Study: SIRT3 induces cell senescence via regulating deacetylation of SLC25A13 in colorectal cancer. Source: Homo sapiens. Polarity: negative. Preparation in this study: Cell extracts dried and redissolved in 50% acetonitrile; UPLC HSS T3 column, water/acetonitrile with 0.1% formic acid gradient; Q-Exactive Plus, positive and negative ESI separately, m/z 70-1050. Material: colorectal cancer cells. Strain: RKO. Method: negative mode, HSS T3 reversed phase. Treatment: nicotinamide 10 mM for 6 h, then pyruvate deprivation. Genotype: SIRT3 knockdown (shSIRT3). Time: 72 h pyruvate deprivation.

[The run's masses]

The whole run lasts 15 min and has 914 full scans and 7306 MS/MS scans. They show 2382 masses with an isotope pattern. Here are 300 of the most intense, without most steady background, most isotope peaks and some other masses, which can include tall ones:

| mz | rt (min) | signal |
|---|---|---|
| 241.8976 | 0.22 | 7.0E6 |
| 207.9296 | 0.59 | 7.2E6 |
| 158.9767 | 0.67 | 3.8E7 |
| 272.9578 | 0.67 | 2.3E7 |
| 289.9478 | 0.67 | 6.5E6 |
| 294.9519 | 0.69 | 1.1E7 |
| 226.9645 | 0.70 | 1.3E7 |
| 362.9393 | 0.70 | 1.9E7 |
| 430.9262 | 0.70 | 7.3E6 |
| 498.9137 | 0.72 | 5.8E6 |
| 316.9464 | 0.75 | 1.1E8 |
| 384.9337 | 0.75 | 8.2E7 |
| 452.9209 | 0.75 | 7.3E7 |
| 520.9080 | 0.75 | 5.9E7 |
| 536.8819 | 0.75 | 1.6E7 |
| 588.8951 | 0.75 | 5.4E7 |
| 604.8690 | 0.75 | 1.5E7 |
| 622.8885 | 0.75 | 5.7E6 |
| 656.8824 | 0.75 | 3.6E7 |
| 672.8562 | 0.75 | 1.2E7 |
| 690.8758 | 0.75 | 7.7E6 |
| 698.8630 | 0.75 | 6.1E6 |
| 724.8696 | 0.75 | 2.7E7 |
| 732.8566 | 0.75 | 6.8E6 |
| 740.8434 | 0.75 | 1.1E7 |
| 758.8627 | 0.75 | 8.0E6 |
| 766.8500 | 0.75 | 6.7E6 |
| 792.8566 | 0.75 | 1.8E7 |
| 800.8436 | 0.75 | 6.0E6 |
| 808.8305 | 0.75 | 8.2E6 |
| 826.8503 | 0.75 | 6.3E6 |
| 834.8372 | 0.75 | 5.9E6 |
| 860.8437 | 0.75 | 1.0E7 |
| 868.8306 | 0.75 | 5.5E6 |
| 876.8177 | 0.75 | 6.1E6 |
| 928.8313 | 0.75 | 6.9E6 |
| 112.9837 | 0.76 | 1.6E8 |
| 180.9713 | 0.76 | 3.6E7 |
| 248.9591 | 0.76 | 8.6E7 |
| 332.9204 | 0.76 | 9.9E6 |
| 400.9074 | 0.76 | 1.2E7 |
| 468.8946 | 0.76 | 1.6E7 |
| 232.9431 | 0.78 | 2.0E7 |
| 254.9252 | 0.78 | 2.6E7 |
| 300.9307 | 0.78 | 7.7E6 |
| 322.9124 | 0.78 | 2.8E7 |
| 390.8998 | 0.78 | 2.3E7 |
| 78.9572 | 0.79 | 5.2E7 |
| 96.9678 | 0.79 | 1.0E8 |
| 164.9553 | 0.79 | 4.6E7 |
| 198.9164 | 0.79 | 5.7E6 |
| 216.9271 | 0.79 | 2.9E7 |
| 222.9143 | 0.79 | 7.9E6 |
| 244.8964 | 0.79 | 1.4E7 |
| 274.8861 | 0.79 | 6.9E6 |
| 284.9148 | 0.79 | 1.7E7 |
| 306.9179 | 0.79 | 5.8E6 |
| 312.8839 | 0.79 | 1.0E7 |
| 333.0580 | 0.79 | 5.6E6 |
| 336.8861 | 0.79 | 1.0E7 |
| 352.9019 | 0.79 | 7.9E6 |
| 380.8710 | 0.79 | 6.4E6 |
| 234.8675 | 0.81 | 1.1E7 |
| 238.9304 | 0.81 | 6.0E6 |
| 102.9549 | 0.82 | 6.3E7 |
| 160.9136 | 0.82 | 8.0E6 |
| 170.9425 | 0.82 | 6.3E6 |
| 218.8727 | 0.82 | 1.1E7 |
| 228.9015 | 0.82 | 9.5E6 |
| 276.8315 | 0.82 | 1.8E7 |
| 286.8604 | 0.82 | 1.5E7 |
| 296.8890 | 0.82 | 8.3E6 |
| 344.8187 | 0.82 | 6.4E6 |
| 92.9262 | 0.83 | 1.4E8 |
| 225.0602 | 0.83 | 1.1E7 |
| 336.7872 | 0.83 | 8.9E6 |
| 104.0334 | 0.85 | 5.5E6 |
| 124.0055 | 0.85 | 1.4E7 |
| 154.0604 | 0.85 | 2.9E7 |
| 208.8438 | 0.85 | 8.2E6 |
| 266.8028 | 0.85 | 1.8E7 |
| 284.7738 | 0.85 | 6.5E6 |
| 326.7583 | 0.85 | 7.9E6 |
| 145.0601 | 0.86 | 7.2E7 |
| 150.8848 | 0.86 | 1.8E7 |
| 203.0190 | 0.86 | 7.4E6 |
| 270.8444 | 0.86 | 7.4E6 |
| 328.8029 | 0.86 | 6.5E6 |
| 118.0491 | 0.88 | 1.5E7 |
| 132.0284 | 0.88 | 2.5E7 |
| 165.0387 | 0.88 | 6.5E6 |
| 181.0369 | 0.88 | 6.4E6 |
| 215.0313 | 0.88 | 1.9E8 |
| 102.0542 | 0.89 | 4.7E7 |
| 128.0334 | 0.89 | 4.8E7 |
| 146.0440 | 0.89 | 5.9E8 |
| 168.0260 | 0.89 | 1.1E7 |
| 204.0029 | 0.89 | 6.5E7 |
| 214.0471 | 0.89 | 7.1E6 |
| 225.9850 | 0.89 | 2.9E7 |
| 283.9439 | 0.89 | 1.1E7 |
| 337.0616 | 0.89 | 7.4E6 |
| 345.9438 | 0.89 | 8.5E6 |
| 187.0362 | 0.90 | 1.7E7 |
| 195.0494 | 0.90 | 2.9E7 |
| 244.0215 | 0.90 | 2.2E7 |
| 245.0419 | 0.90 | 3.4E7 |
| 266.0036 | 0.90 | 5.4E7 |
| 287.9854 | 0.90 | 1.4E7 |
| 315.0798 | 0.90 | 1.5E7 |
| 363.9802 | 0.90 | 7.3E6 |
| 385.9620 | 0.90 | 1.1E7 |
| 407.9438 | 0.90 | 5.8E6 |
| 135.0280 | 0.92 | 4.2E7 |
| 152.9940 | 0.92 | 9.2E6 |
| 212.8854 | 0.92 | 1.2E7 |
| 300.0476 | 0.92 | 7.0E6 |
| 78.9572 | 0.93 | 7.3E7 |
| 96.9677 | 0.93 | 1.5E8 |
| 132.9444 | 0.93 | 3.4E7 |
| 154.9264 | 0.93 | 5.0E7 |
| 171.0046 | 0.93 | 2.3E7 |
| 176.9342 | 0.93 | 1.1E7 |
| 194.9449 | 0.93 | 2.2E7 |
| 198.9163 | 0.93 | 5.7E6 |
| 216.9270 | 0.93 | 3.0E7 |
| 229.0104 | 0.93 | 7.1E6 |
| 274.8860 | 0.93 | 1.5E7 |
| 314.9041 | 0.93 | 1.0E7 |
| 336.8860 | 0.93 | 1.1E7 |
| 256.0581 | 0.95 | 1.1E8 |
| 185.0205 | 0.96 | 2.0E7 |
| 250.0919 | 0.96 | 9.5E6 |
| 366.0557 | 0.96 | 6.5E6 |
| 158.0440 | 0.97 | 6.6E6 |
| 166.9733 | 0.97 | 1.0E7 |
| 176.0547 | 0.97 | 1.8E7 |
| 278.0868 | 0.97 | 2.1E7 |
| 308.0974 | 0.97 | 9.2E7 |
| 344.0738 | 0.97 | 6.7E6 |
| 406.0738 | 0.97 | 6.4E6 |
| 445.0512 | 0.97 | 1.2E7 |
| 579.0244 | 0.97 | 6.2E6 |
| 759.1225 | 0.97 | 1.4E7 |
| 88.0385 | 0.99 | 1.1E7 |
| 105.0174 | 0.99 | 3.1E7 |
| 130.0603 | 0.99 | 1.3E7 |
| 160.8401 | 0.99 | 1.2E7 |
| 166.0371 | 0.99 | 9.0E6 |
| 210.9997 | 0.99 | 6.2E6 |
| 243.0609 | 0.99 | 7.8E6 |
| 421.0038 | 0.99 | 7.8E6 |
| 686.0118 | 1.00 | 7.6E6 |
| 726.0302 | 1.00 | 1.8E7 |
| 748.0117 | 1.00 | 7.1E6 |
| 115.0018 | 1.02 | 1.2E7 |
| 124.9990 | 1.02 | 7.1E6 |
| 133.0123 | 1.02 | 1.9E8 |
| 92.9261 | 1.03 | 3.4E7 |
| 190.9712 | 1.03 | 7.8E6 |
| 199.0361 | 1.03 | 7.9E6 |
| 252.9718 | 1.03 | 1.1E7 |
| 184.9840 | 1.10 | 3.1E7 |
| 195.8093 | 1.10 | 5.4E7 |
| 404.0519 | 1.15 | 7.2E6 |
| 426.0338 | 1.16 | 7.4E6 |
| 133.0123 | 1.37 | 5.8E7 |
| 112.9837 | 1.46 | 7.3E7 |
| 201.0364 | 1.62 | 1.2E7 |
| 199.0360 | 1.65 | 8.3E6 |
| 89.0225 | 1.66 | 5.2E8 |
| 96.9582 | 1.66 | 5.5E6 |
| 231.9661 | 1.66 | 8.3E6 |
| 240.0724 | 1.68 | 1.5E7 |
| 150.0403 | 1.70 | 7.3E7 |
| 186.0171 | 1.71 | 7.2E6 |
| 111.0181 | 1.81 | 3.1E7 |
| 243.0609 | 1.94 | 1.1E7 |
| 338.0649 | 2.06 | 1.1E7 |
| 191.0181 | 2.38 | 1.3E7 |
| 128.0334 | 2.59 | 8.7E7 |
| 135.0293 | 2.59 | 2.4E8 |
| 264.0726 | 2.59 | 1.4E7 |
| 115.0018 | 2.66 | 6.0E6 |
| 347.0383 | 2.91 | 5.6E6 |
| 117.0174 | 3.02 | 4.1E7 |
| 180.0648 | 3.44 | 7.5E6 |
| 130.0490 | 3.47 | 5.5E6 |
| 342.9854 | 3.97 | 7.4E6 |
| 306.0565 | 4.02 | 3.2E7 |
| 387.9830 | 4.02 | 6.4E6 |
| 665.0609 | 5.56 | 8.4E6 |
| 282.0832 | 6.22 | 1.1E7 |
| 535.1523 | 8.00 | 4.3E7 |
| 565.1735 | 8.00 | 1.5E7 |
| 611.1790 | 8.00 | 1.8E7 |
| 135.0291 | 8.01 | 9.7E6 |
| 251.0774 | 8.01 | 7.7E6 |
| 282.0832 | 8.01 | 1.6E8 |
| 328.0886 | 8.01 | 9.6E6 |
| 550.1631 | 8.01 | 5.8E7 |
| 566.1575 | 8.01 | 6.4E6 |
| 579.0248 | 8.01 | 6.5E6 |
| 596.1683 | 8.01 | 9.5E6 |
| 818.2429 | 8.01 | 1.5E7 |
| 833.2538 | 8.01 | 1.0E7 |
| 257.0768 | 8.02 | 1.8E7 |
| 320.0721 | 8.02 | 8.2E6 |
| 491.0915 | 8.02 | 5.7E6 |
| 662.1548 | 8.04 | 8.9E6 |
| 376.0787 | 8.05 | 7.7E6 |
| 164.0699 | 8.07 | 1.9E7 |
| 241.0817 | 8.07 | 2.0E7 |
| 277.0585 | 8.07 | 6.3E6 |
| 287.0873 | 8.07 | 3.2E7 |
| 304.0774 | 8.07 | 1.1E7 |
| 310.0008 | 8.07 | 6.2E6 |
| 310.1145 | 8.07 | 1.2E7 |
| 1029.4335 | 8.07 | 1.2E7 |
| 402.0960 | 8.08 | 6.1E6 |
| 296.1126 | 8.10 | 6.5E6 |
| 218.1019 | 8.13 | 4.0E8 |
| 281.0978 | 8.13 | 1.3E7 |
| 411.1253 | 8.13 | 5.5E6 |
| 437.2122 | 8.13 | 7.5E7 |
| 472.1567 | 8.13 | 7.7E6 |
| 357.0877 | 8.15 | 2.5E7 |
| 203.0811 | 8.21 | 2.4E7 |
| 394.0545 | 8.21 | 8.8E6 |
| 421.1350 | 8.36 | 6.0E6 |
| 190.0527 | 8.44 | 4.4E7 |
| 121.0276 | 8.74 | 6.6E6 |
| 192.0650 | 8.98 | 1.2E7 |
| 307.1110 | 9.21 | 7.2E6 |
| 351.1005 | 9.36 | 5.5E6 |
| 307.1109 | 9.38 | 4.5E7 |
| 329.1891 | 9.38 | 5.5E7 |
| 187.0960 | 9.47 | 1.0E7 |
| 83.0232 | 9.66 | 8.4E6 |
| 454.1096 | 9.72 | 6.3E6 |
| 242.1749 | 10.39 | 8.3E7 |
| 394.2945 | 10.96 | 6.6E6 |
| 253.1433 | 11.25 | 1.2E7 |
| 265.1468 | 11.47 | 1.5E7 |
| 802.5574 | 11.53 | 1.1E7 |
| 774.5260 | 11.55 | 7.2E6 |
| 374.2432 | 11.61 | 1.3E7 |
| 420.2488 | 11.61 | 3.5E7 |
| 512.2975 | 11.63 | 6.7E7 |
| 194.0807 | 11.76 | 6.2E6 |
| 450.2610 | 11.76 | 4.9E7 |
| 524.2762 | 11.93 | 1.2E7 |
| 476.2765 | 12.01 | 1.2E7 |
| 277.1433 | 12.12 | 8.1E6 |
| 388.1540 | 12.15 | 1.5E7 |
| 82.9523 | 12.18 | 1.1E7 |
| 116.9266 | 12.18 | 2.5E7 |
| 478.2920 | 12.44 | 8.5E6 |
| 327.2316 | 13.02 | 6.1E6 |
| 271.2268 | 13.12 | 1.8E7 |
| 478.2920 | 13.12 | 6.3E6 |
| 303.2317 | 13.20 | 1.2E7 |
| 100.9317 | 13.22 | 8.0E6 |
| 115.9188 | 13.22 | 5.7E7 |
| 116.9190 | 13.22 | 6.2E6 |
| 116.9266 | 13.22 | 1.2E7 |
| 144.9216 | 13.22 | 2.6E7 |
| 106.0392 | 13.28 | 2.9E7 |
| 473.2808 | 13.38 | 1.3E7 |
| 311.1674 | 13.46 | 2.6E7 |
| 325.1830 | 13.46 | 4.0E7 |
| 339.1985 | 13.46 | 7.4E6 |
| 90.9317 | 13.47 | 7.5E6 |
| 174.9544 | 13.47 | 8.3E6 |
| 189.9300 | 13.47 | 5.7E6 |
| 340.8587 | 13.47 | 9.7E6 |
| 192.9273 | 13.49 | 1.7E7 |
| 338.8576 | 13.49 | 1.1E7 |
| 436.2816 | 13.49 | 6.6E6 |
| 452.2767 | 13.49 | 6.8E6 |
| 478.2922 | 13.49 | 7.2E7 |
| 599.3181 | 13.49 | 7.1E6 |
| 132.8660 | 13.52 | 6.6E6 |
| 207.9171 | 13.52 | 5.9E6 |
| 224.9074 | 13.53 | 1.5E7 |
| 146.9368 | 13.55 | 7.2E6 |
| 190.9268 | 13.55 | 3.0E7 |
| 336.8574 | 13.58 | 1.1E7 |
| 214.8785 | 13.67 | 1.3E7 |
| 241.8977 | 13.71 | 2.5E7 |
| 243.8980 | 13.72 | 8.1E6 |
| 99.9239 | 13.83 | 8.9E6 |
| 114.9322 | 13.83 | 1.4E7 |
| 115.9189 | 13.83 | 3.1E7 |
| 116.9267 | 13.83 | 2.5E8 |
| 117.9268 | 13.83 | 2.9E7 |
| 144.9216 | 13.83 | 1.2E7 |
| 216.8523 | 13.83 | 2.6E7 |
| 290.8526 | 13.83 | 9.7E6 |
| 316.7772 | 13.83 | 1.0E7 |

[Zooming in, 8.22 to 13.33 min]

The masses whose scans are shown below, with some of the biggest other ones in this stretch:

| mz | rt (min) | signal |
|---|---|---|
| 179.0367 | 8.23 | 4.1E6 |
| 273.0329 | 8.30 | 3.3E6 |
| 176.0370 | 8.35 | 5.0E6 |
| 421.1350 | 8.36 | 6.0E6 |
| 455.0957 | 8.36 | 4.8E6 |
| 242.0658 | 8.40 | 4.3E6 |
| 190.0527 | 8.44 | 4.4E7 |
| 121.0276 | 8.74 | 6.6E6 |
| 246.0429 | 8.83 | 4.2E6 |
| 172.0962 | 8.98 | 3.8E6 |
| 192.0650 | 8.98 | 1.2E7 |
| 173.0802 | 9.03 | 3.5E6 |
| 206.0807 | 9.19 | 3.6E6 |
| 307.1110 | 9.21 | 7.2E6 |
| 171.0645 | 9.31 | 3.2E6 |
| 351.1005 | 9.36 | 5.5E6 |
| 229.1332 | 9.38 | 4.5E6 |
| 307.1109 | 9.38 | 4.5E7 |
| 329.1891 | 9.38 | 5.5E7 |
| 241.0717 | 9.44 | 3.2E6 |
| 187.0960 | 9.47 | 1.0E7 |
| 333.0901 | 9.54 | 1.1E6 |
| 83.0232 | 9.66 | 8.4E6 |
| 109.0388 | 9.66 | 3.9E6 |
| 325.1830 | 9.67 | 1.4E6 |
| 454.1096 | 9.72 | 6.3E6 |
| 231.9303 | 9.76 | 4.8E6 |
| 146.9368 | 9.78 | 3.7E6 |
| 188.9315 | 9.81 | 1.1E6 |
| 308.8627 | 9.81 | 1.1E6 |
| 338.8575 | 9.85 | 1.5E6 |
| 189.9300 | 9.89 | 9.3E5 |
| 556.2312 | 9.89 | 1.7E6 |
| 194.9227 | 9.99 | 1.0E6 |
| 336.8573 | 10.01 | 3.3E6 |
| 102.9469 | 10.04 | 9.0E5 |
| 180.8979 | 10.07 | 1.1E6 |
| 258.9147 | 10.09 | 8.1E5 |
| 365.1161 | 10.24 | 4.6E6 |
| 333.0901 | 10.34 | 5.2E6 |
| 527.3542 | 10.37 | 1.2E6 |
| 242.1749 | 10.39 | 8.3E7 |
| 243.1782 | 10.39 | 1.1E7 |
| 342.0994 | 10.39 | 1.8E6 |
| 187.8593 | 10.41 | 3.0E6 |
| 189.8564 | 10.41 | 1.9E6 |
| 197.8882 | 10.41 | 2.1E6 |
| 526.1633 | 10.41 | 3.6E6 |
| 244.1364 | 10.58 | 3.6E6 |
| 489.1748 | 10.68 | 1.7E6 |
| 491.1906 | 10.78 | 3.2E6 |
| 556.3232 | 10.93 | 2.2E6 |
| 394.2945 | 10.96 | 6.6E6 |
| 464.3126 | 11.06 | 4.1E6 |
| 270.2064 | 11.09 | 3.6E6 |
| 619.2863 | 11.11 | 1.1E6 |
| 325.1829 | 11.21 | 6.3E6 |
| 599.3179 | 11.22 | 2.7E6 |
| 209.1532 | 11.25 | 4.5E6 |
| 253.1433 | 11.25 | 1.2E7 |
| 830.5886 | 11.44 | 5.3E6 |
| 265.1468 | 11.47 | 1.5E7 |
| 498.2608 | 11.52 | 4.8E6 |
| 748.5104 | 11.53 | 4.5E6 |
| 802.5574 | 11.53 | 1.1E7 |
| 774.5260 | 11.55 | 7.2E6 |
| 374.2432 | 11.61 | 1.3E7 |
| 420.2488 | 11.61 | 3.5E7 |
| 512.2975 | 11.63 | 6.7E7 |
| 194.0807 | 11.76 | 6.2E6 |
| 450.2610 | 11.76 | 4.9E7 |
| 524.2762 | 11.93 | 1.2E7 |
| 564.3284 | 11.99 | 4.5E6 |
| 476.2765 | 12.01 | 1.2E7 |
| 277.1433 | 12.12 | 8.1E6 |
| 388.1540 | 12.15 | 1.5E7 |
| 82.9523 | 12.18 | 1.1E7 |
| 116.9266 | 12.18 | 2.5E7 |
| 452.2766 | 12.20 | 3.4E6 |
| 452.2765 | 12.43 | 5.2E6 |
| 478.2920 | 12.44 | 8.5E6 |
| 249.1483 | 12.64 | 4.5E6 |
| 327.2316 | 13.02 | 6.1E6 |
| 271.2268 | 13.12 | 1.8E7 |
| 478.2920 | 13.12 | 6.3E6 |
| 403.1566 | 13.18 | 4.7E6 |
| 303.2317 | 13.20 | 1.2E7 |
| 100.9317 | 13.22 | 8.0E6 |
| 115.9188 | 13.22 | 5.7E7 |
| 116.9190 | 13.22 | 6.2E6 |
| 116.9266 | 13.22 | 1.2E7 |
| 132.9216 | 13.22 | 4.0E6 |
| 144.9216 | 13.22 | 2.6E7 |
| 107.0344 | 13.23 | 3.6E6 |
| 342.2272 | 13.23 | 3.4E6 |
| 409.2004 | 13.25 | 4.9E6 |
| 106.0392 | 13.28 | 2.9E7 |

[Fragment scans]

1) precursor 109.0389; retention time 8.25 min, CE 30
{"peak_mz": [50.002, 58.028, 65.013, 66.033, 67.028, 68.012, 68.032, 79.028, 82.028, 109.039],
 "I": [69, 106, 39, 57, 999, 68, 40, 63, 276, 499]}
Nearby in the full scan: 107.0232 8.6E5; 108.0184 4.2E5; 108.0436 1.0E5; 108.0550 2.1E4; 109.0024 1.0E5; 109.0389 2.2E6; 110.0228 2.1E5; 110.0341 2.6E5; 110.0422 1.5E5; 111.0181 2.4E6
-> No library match. No confident formula. Neutral losses: HCN to 82.028, C2H2O to 67.028.

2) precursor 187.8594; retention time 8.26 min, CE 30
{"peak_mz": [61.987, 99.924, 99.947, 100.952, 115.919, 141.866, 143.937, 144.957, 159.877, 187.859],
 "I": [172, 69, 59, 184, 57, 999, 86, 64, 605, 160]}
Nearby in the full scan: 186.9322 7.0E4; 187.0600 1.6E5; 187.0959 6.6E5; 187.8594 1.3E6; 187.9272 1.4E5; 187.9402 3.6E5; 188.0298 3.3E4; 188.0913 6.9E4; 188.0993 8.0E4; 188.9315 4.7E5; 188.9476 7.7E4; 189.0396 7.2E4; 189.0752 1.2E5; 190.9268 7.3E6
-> Reads as inorganic or metal-containing ion. Confidence 0.80. The spectrum may be mixed.

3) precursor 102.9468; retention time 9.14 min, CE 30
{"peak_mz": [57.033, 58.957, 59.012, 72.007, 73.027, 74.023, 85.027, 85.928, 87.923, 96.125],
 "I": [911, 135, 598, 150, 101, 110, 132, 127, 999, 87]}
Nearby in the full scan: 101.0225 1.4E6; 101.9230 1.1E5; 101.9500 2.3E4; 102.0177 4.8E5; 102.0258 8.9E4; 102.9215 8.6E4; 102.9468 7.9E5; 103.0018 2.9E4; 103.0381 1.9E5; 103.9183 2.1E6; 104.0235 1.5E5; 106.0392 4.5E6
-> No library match. No confident formula. Neutral losses: CO2 to 58.957.

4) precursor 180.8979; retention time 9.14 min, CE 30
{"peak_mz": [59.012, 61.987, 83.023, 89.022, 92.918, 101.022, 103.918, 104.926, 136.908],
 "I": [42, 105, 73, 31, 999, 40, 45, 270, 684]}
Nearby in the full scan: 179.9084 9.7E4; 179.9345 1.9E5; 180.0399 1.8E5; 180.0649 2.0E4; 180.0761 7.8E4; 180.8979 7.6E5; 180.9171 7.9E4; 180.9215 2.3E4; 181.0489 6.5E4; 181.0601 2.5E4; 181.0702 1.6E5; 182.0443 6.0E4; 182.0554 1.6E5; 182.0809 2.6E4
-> Reads as inorganic or metal-containing ion. Confidence 0.80.

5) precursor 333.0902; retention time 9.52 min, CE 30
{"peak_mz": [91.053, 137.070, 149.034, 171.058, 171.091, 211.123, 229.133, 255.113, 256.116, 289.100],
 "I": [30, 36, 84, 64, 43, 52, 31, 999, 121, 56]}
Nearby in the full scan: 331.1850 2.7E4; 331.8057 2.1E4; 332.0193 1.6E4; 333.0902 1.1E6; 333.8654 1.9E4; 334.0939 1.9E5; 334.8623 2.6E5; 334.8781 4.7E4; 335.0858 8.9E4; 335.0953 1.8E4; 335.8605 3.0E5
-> Ion C16H17N2O4S-, likely [M-H]- of C16H18N2O4S; structure open. Confidence 0.96.
Fragment ions: m/z 289.100 C15H17N2O2S- (CO2 lost); m/z 255.113 C15H15N2O2- (CH2O2S lost); m/z 211.123 C14H15N2-; m/z 171.058 C7H11N2OS-; m/z 149.034 C7H5N2O2-
Possible structures for C16H18N2O4S [M-H]- (probability): 0.35 benzylpenicillenic acid, CC(C)(S)C(NC=C1N=C(Cc2ccccc2)OC1=O)C(=O)O; 0.19 Penicillin G, CC1(C)SC2C(NC(=O)Cc3ccccc3)C(=O)N2C1C(=O)O; 0.06 benzylpenillic acid, CC1(C)SC2C(C(=O)O)N=C(Cc3ccccc3)N2C1C(=O)O; 0.04 CC1(C)SC(C2N=C(Cc3ccccc3)OC2=O)NC1C(=O)O; 0.36 something else

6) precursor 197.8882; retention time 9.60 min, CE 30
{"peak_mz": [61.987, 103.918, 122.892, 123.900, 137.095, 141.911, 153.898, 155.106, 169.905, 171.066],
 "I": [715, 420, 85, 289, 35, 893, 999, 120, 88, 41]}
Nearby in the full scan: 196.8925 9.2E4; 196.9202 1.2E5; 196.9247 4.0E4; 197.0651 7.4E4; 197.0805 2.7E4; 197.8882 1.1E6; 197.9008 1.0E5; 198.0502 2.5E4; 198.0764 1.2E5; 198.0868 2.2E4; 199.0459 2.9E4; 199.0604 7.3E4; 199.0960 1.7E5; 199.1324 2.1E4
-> Reads as inorganic or metal-containing ion. Confidence 0.80.

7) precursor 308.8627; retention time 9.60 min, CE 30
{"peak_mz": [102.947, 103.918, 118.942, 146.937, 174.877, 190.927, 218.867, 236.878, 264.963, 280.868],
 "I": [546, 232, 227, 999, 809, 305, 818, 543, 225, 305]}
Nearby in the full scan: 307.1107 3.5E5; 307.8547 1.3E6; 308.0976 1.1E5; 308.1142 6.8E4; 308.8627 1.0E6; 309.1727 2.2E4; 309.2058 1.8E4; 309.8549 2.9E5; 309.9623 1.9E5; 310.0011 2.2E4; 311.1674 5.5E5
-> Reads as inorganic or metal-containing ion. Confidence 0.80.

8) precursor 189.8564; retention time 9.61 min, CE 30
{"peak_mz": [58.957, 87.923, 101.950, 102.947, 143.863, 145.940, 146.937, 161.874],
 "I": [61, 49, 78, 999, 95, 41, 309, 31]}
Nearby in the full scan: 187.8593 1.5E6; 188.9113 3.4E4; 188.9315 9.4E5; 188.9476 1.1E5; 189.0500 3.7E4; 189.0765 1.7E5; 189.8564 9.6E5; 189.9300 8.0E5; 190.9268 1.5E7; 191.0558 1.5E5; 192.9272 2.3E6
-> Reads as inorganic or metal-containing ion. Confidence 0.80. The spectrum may be mixed.

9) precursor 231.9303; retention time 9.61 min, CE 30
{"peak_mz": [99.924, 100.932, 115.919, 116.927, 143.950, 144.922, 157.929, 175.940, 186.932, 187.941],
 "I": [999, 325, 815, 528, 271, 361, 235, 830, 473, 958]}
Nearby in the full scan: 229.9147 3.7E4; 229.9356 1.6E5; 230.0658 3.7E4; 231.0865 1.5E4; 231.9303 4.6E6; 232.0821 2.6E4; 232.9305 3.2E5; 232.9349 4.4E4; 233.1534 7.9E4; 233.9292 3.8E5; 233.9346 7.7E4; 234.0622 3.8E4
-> Reads as inorganic or metal-containing ion. Confidence 0.80.

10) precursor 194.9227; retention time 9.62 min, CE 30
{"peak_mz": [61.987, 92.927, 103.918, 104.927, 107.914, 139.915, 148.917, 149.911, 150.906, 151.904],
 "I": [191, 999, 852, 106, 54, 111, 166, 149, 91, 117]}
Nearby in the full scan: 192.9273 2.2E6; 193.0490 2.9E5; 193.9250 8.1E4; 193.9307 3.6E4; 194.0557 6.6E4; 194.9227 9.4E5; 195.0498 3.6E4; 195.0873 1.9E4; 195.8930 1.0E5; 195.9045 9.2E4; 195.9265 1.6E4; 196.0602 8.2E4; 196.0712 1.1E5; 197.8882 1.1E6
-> Reads as inorganic or metal-containing ion. Confidence 0.80.

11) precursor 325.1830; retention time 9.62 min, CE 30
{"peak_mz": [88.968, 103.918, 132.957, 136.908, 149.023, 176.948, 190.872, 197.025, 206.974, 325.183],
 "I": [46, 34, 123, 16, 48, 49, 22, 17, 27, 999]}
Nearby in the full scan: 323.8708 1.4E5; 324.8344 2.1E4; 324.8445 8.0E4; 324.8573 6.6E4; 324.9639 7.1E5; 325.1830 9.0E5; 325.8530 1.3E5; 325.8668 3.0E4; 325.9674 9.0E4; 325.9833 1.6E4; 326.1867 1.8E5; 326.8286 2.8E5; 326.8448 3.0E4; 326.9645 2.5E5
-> The ion is C18H29O3S-. A better scan would help confirm this. The spectrum may be mixed.

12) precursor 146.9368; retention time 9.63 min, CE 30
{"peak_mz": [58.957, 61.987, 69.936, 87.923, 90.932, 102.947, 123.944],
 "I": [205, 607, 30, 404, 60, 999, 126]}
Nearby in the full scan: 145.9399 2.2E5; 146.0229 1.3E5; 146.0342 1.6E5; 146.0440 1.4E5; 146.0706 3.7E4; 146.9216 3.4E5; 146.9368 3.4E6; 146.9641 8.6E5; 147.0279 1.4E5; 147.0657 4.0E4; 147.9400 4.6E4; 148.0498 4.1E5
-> Reads as inorganic or metal-containing ion. Confidence 0.80.

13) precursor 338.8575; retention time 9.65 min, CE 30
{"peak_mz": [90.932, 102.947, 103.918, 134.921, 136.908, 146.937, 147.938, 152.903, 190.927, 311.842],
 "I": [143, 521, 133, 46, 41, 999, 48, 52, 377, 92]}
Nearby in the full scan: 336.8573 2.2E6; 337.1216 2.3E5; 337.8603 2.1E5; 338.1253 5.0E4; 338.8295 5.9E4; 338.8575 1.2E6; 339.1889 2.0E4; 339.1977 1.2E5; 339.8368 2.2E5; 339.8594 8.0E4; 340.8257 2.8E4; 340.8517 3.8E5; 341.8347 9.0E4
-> Reads as inorganic or metal-containing ion. Confidence 0.80.

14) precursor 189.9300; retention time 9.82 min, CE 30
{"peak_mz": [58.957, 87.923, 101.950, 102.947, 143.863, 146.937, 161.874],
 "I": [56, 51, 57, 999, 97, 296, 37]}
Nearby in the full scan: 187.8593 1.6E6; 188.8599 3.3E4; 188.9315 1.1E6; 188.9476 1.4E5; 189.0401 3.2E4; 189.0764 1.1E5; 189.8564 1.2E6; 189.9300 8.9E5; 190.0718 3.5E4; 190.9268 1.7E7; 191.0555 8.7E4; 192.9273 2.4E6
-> Reads as inorganic or metal-containing ion. Confidence 0.80. The spectrum may be mixed.

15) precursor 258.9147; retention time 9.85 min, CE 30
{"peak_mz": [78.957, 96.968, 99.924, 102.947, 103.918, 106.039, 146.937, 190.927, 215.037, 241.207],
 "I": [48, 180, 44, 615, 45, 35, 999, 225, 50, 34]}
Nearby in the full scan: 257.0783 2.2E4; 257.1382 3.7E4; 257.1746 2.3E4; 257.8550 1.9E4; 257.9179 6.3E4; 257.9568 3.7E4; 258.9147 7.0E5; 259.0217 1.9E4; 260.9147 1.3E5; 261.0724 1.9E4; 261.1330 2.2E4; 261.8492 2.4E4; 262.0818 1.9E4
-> Reads as inorganic or metal-containing ion. Confidence 0.80.

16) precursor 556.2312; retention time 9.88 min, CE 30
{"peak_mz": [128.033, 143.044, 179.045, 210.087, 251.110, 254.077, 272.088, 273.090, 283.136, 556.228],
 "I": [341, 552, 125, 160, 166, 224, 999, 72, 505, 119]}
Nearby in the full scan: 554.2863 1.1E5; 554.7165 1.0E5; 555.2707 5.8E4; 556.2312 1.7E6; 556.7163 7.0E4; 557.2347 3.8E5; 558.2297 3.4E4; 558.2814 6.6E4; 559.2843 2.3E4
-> The ion is C25H38N3O9S-. Confidence 0.97. Likely class: Carboxylic acids and derivatives.
Fragment ions: m/z 556.228 C25H38N3O9S- precursor; m/z 283.136 C15H23O3S-; m/z 272.088 C10H14N3O6-; m/z 254.077 C10H12N3O5-; m/z 251.110 C14H19O2S-; m/z 210.087 C9H12N3O3-; m/z 179.045 C8H7N2O3-; m/z 143.044 C5H7N2O3-

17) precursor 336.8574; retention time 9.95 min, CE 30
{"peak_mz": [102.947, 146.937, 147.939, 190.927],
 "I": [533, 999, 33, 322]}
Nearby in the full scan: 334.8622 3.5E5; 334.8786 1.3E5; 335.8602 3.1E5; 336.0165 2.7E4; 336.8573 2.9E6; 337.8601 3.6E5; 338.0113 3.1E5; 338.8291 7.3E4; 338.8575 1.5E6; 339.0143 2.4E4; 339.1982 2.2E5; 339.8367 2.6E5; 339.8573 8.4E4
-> Reads as inorganic or metal-containing ion. Confidence 0.80.

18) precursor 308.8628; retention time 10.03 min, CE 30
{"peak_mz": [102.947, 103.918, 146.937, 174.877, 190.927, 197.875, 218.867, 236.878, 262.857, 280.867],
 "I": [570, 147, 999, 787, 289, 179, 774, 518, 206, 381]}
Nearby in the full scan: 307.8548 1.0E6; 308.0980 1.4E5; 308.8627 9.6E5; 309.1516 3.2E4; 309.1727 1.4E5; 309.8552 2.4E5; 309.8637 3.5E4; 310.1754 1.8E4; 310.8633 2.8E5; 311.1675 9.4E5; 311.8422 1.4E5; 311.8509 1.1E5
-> Reads as inorganic or metal-containing ion. Confidence 0.80.

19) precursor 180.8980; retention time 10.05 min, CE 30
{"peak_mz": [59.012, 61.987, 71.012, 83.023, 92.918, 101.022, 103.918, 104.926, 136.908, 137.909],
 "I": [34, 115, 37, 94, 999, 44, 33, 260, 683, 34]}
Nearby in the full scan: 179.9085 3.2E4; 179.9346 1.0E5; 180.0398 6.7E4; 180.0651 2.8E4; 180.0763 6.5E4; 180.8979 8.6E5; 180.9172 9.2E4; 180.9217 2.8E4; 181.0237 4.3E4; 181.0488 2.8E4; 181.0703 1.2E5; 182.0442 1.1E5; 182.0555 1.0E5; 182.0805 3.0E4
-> Reads as inorganic or metal-containing ion. Confidence 0.80.

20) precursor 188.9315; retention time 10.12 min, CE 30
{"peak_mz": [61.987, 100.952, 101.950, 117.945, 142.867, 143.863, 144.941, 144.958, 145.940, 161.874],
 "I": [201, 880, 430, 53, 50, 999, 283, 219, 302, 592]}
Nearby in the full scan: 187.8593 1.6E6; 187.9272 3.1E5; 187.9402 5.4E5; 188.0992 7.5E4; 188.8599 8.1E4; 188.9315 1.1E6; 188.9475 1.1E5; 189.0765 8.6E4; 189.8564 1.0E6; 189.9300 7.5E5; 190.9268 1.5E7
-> Reads as inorganic or metal-containing ion. Confidence 0.80.

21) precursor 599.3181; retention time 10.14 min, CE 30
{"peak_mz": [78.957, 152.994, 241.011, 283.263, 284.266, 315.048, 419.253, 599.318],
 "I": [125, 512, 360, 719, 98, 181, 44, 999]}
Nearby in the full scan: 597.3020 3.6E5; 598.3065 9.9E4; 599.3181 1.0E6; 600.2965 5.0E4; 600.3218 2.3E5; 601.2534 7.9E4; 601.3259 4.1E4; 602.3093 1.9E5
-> lysophosphatidylinositol; LPI 18:0; C27H53O12P; [M-H]-.
Fragment ions: m/z 599.318 C27H52O12P- precursor; m/z 419.253 C21H40O6P-; m/z 315.048 C9H16O10P-; m/z 283.263 C18H35O2-; m/z 241.011 C6H10O8P-; m/z 152.994 C3H6O5P-

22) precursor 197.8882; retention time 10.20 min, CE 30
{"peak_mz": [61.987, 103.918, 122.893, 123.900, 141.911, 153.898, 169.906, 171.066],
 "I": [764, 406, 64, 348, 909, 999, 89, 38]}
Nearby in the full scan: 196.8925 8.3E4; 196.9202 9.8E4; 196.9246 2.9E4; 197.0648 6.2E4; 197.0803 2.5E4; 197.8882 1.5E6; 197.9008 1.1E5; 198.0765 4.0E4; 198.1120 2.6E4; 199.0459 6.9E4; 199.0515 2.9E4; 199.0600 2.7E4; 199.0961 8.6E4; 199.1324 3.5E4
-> Reads as inorganic or metal-containing ion. Confidence 0.80.

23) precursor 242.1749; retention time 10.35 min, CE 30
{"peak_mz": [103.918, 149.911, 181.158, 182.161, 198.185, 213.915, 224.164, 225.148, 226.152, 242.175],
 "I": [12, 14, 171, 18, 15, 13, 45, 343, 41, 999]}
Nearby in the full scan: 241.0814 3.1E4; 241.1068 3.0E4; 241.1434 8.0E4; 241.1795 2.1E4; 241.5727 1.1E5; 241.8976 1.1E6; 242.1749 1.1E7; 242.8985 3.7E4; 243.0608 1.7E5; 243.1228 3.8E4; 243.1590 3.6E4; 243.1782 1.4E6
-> The ion is C13H24NO3-. Confidence 1.00. Likely class: Fatty Acyls.
Fragment ions: m/z 242.175 C13H24NO3- precursor; m/z 225.148 C13H21O3- (NH3 lost); m/z 224.164 C13H22NO2- (H2O lost); m/z 198.185 C12H24NO- (CO2 lost); m/z 181.158 C12H21O- (CH3NO2 lost)

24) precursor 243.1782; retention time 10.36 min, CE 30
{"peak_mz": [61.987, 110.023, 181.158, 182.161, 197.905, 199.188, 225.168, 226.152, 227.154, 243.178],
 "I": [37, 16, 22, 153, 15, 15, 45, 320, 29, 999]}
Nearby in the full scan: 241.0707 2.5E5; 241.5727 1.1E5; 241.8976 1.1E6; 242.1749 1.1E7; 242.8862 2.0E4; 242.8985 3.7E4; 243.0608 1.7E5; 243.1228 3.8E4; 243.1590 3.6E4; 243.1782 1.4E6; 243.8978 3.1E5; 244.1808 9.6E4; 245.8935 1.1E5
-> The ion is C13H24NO3-. The selected precursor is its M+1 isotope peak.

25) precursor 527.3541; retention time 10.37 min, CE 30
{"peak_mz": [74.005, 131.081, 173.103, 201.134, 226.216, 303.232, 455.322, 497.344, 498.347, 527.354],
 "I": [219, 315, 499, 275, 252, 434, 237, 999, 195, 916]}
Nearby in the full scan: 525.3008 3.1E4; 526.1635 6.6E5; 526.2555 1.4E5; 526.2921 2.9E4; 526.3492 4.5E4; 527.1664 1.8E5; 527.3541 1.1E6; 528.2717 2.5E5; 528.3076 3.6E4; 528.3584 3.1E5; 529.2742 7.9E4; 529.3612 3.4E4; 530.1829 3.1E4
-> Ion C25H47N6O6-, likely [M-H]- of C25H48N6O6; structure open. Confidence 0.99.
Fragment ions: m/z 527.354 C25H47N6O6- precursor; m/z 497.344 C24H45N6O5- (CH2O lost); m/z 455.322 C23H43N4O5- (C2H4N2O lost); m/z 303.232 C20H31O2-; m/z 226.216 C14H28NO-; m/z 201.134 C8H17N4O2-; m/z 173.103 C6H13N4O2-
Possible structures for C25H48N6O6 [M-H]- (probability): 0.08 CCCCCCCCCCCCCC(=O)NC(CO)C(=O)NCC(=O)NC(CCCNC(=N)N)C(=O)O (in silico); 0.08 CCCCCCCCCCCCCC(=O)NCC(=O)NC(CO)C(=O)NC(CCCNC(=N)N)C(=O)O (in silico); 0.84 something else

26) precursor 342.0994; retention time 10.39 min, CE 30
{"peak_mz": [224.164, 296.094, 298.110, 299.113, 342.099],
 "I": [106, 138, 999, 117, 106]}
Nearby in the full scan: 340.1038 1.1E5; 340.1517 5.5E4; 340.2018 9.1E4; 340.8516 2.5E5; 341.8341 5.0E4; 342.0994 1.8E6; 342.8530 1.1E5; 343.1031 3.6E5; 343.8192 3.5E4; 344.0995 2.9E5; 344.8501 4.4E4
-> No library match. Tentative formulas, best first: C15H20NO6S-, score 0.11. Neutral losses: CO2 to 298.110, CH2O2 to 296.094.

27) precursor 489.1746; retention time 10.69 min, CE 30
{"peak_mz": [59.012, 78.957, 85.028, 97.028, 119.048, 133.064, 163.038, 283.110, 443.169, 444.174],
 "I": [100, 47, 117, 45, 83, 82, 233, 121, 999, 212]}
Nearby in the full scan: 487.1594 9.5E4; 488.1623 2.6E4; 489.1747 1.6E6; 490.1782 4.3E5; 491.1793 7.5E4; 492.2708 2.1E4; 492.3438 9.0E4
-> The ion is C25H29O10-. Confidence 0.98.
Fragment ions: m/z 443.169 C24H27O8- (CH2O2 lost); m/z 163.038 C9H7O3-; m/z 133.064 C9H9O-

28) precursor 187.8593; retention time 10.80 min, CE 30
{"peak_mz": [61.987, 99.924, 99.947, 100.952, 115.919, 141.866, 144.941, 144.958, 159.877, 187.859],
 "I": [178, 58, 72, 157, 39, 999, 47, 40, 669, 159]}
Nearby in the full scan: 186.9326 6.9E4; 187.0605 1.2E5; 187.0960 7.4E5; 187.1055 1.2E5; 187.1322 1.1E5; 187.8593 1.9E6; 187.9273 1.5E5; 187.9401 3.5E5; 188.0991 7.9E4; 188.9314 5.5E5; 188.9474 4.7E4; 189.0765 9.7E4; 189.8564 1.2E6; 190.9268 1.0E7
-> Reads as inorganic or metal-containing ion. Confidence 0.80.

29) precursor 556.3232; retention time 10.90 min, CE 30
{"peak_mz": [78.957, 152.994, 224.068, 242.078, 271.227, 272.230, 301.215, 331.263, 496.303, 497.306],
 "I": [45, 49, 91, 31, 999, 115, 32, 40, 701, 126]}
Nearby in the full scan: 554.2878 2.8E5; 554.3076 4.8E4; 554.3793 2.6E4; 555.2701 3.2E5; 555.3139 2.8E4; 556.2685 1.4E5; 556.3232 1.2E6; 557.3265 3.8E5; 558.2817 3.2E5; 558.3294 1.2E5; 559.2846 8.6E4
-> Tentatively the lipid LPC 16:0;O (C24H50NO8P, [M+HCOO]-). Confidence 0.69.
Fragment ions: m/z 496.303 C23H47NO8P- (C2H4O2 lost); m/z 271.227 C16H31O3-; m/z 224.068 C7H15NO5P-

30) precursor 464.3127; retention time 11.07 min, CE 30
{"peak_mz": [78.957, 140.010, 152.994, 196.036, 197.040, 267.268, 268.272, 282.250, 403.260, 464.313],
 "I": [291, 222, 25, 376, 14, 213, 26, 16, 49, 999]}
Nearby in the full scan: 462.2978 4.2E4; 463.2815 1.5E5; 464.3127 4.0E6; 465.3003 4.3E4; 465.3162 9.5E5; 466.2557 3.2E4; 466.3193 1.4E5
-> The ion is C23H47NO6P-. Confidence 1.00. Likely class: Glycerophospholipids.
Fragment ions: m/z 464.313 C23H47NO6P- precursor; m/z 403.260 C21H40O5P- (C2H7NO lost); m/z 267.268 C18H35O-; m/z 196.036 C5H11NO5P-; m/z 152.994 C3H6O5P-; m/z 140.010 C2H7NO4P-

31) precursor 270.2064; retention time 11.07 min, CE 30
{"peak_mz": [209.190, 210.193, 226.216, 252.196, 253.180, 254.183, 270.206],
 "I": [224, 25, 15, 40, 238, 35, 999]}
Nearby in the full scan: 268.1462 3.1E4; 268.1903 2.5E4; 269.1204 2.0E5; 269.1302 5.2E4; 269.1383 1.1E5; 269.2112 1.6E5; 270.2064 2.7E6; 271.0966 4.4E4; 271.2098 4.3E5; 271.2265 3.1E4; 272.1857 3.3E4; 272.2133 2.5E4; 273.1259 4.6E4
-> Ion C15H28NO3-, likely [M-H]- of C15H29NO3; structure open. Confidence 0.99. Likely class: Fatty Acyls.
Fragment ions: m/z 270.206 C15H28NO3- precursor; m/z 253.180 C15H25O3- (NH3 lost); m/z 252.196 C15H26NO2- (H2O lost); m/z 226.216 C14H28NO- (CO2 lost); m/z 209.190 C14H25O- (CH3NO2 lost)
Possible structures for C15H29NO3 [M-H]- (probability): 0.20 15-amino-15-oxopentadecanoic acid, NC(=O)CCCCCCCCCCCCCC(=O)O (in silico); 0.80 something else

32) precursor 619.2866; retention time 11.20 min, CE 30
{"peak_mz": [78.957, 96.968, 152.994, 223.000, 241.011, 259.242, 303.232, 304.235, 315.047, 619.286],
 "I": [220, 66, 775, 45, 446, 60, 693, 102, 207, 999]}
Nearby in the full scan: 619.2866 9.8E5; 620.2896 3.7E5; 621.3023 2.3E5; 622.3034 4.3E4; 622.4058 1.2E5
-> Lipid: LPI 20:4 (C29H49O12P, [M-H]-).
Fragment ions: m/z 619.286 C29H48O12P- precursor; m/z 315.047 C9H16O10P-; m/z 303.232 C20H31O2-; m/z 259.242 C19H31-; m/z 241.011 C6H10O8P-; m/z 223.000 C6H8O7P-; m/z 152.994 C3H6O5P-

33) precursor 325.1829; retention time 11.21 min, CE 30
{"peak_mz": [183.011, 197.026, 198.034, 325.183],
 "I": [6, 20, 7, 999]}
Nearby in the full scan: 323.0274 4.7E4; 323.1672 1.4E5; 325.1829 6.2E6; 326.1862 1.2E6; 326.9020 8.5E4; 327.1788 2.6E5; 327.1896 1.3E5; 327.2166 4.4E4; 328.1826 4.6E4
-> Ion C18H29O3S-, likely [M-H]- of C18H30O3S; structure open. Confidence 0.99. Likely class: Benzene and substituted derivatives.
Fragment ions: m/z 325.183 C18H29O3S- precursor; m/z 198.034 C9H10O3S-•; m/z 197.026 C9H9O3S-; m/z 183.011 C8H7O3S-
Possible structures for C18H30O3S [M-H]- (probability): 0.28 4-dodecan-3-ylbenzenesulfonic acid, CCCCCCCCCC(CC)c1ccc(S(=O)(=O)O)cc1; 0.72 something else

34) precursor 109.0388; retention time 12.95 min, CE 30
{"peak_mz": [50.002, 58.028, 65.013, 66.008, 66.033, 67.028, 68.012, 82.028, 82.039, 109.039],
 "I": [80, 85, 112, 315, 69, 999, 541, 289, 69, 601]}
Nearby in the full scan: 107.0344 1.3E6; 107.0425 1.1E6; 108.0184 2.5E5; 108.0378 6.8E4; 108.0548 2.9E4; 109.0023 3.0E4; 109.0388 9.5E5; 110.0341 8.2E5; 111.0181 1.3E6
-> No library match. No confident formula. Neutral losses: HCN to 82.028, C2H2O to 67.028.

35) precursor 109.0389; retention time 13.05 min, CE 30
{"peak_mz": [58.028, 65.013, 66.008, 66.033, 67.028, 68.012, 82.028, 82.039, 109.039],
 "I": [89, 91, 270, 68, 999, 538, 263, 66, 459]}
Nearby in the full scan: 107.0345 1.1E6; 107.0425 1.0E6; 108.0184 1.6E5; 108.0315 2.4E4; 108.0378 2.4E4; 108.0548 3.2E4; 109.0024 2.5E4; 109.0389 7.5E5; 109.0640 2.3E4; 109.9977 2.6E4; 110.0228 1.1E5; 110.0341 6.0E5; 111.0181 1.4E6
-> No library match. No confident formula. Neutral losses: HCN to 82.028, C2H2O to 67.028.

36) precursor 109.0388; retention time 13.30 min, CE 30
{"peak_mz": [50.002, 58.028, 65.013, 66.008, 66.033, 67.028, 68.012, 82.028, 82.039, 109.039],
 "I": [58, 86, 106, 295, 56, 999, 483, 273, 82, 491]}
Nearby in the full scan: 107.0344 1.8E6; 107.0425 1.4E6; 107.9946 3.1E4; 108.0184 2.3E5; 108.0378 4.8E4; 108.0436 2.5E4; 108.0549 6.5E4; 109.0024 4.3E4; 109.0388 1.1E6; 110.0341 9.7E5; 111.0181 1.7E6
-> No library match. No confident formula. Neutral losses: HCN to 82.028, C2H2O to 67.028.

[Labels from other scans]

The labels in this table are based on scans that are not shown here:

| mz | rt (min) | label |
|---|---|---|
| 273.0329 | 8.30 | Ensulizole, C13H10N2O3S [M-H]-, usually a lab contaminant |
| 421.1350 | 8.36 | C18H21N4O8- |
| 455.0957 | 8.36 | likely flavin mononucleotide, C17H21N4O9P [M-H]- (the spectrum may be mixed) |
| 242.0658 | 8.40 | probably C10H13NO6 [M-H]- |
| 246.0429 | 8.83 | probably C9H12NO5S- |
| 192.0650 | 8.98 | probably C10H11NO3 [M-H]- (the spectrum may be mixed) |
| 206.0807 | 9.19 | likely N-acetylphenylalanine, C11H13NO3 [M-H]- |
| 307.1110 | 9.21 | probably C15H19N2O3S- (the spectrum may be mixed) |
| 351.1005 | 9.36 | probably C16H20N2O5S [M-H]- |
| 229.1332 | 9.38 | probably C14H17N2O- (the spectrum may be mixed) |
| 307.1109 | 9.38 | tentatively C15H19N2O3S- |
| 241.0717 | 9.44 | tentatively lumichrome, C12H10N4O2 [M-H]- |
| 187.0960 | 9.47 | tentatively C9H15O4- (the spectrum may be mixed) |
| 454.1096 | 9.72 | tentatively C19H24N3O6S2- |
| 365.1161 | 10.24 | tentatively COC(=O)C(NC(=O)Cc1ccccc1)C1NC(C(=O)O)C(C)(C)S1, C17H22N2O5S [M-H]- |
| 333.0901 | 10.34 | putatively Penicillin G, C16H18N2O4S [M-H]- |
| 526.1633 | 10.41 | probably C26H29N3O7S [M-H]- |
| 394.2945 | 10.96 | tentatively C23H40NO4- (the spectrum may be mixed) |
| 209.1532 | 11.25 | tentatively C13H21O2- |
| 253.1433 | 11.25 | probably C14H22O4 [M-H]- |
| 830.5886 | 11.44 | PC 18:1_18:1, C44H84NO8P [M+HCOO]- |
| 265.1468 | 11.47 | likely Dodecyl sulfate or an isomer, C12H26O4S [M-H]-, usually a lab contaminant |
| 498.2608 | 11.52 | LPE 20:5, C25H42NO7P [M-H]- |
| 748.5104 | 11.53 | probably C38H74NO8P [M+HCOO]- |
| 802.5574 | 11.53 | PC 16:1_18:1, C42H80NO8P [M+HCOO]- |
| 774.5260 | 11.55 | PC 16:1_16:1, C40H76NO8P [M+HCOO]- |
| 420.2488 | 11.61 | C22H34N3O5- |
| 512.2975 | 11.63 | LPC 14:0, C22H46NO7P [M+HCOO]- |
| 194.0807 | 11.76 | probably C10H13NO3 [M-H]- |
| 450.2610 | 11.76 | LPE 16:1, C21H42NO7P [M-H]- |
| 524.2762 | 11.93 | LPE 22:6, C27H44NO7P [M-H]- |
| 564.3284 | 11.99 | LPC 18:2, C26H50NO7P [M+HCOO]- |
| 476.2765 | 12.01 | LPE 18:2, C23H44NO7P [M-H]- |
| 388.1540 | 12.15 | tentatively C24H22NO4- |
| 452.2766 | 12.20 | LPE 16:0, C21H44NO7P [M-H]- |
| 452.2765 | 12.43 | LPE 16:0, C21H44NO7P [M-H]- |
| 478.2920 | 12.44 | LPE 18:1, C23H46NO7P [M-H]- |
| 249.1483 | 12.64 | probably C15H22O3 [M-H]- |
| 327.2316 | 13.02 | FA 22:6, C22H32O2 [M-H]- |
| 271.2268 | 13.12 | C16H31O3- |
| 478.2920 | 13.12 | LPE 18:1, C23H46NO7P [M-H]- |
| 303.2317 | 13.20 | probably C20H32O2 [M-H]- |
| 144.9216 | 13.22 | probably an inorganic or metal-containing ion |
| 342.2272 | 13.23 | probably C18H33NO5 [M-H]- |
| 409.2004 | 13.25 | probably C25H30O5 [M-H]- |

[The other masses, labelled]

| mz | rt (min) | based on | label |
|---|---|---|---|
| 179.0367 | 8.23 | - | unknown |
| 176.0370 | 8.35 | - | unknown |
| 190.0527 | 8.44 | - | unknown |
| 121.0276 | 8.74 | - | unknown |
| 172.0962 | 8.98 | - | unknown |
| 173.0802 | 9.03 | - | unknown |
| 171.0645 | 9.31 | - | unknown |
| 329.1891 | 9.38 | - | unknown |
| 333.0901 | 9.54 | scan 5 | probably C16H18N2O4S [M-H]- |
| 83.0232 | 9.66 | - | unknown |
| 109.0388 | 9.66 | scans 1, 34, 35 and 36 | unknown |
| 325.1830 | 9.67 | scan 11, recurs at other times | probably C18H29O3S- (the spectrum may be mixed) (perhaps background, or a peak's tail) |
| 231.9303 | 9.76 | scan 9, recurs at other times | probably an inorganic or metal-containing ion (perhaps background, or a peak's tail) |
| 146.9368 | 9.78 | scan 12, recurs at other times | probably an inorganic or metal-containing ion (perhaps background, or a peak's tail) |
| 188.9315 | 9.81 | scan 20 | probably an inorganic or metal-containing ion |
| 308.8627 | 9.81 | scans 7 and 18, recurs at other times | probably an inorganic or metal-containing ion (perhaps background, or a peak's tail) |
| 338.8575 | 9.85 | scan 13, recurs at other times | probably an inorganic or metal-containing ion (perhaps background, or a peak's tail) |
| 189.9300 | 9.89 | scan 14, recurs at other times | probably an inorganic or metal-containing ion (perhaps background, or a peak's tail) |
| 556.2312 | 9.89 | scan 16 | C25H38N3O9S- |
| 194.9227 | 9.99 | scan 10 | probably an inorganic or metal-containing ion |
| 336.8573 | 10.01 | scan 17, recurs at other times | probably an inorganic or metal-containing ion (perhaps background, or a peak's tail) |
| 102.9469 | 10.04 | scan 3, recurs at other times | unknown (perhaps background, or a peak's tail) |
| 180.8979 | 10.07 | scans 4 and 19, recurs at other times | probably an inorganic or metal-containing ion (perhaps background, or a peak's tail) |
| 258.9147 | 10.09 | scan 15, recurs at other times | probably an inorganic or metal-containing ion (perhaps background, or a peak's tail) |
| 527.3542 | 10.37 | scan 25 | probably C25H48N6O6 [M-H]- |
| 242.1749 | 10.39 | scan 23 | C13H24NO3- |
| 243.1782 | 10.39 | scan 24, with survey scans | probably an isotope peak of 242.1749 |
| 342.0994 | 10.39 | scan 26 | unknown |
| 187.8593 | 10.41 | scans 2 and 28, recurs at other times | probably an inorganic or metal-containing ion (perhaps background, or a peak's tail) |
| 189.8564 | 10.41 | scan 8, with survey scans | probably an isotope peak of 187.8593 |
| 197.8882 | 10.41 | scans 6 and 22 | probably an inorganic or metal-containing ion |
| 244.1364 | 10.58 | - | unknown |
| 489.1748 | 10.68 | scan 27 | C25H29O10- |
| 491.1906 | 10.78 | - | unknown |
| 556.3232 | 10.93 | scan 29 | tentatively LPC 16:0;O, C24H50NO8P [M+HCOO]- |
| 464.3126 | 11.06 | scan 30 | C23H47NO6P- |
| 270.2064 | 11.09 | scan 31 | probably C15H29NO3 [M-H]- |
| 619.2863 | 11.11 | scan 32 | LPI 20:4, C29H49O12P [M-H]- |
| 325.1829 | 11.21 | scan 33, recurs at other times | probably C18H30O3S [M-H]- (perhaps background, or a peak's tail) |
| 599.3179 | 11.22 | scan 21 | LPI 18:0, C27H53O12P [M-H]- |
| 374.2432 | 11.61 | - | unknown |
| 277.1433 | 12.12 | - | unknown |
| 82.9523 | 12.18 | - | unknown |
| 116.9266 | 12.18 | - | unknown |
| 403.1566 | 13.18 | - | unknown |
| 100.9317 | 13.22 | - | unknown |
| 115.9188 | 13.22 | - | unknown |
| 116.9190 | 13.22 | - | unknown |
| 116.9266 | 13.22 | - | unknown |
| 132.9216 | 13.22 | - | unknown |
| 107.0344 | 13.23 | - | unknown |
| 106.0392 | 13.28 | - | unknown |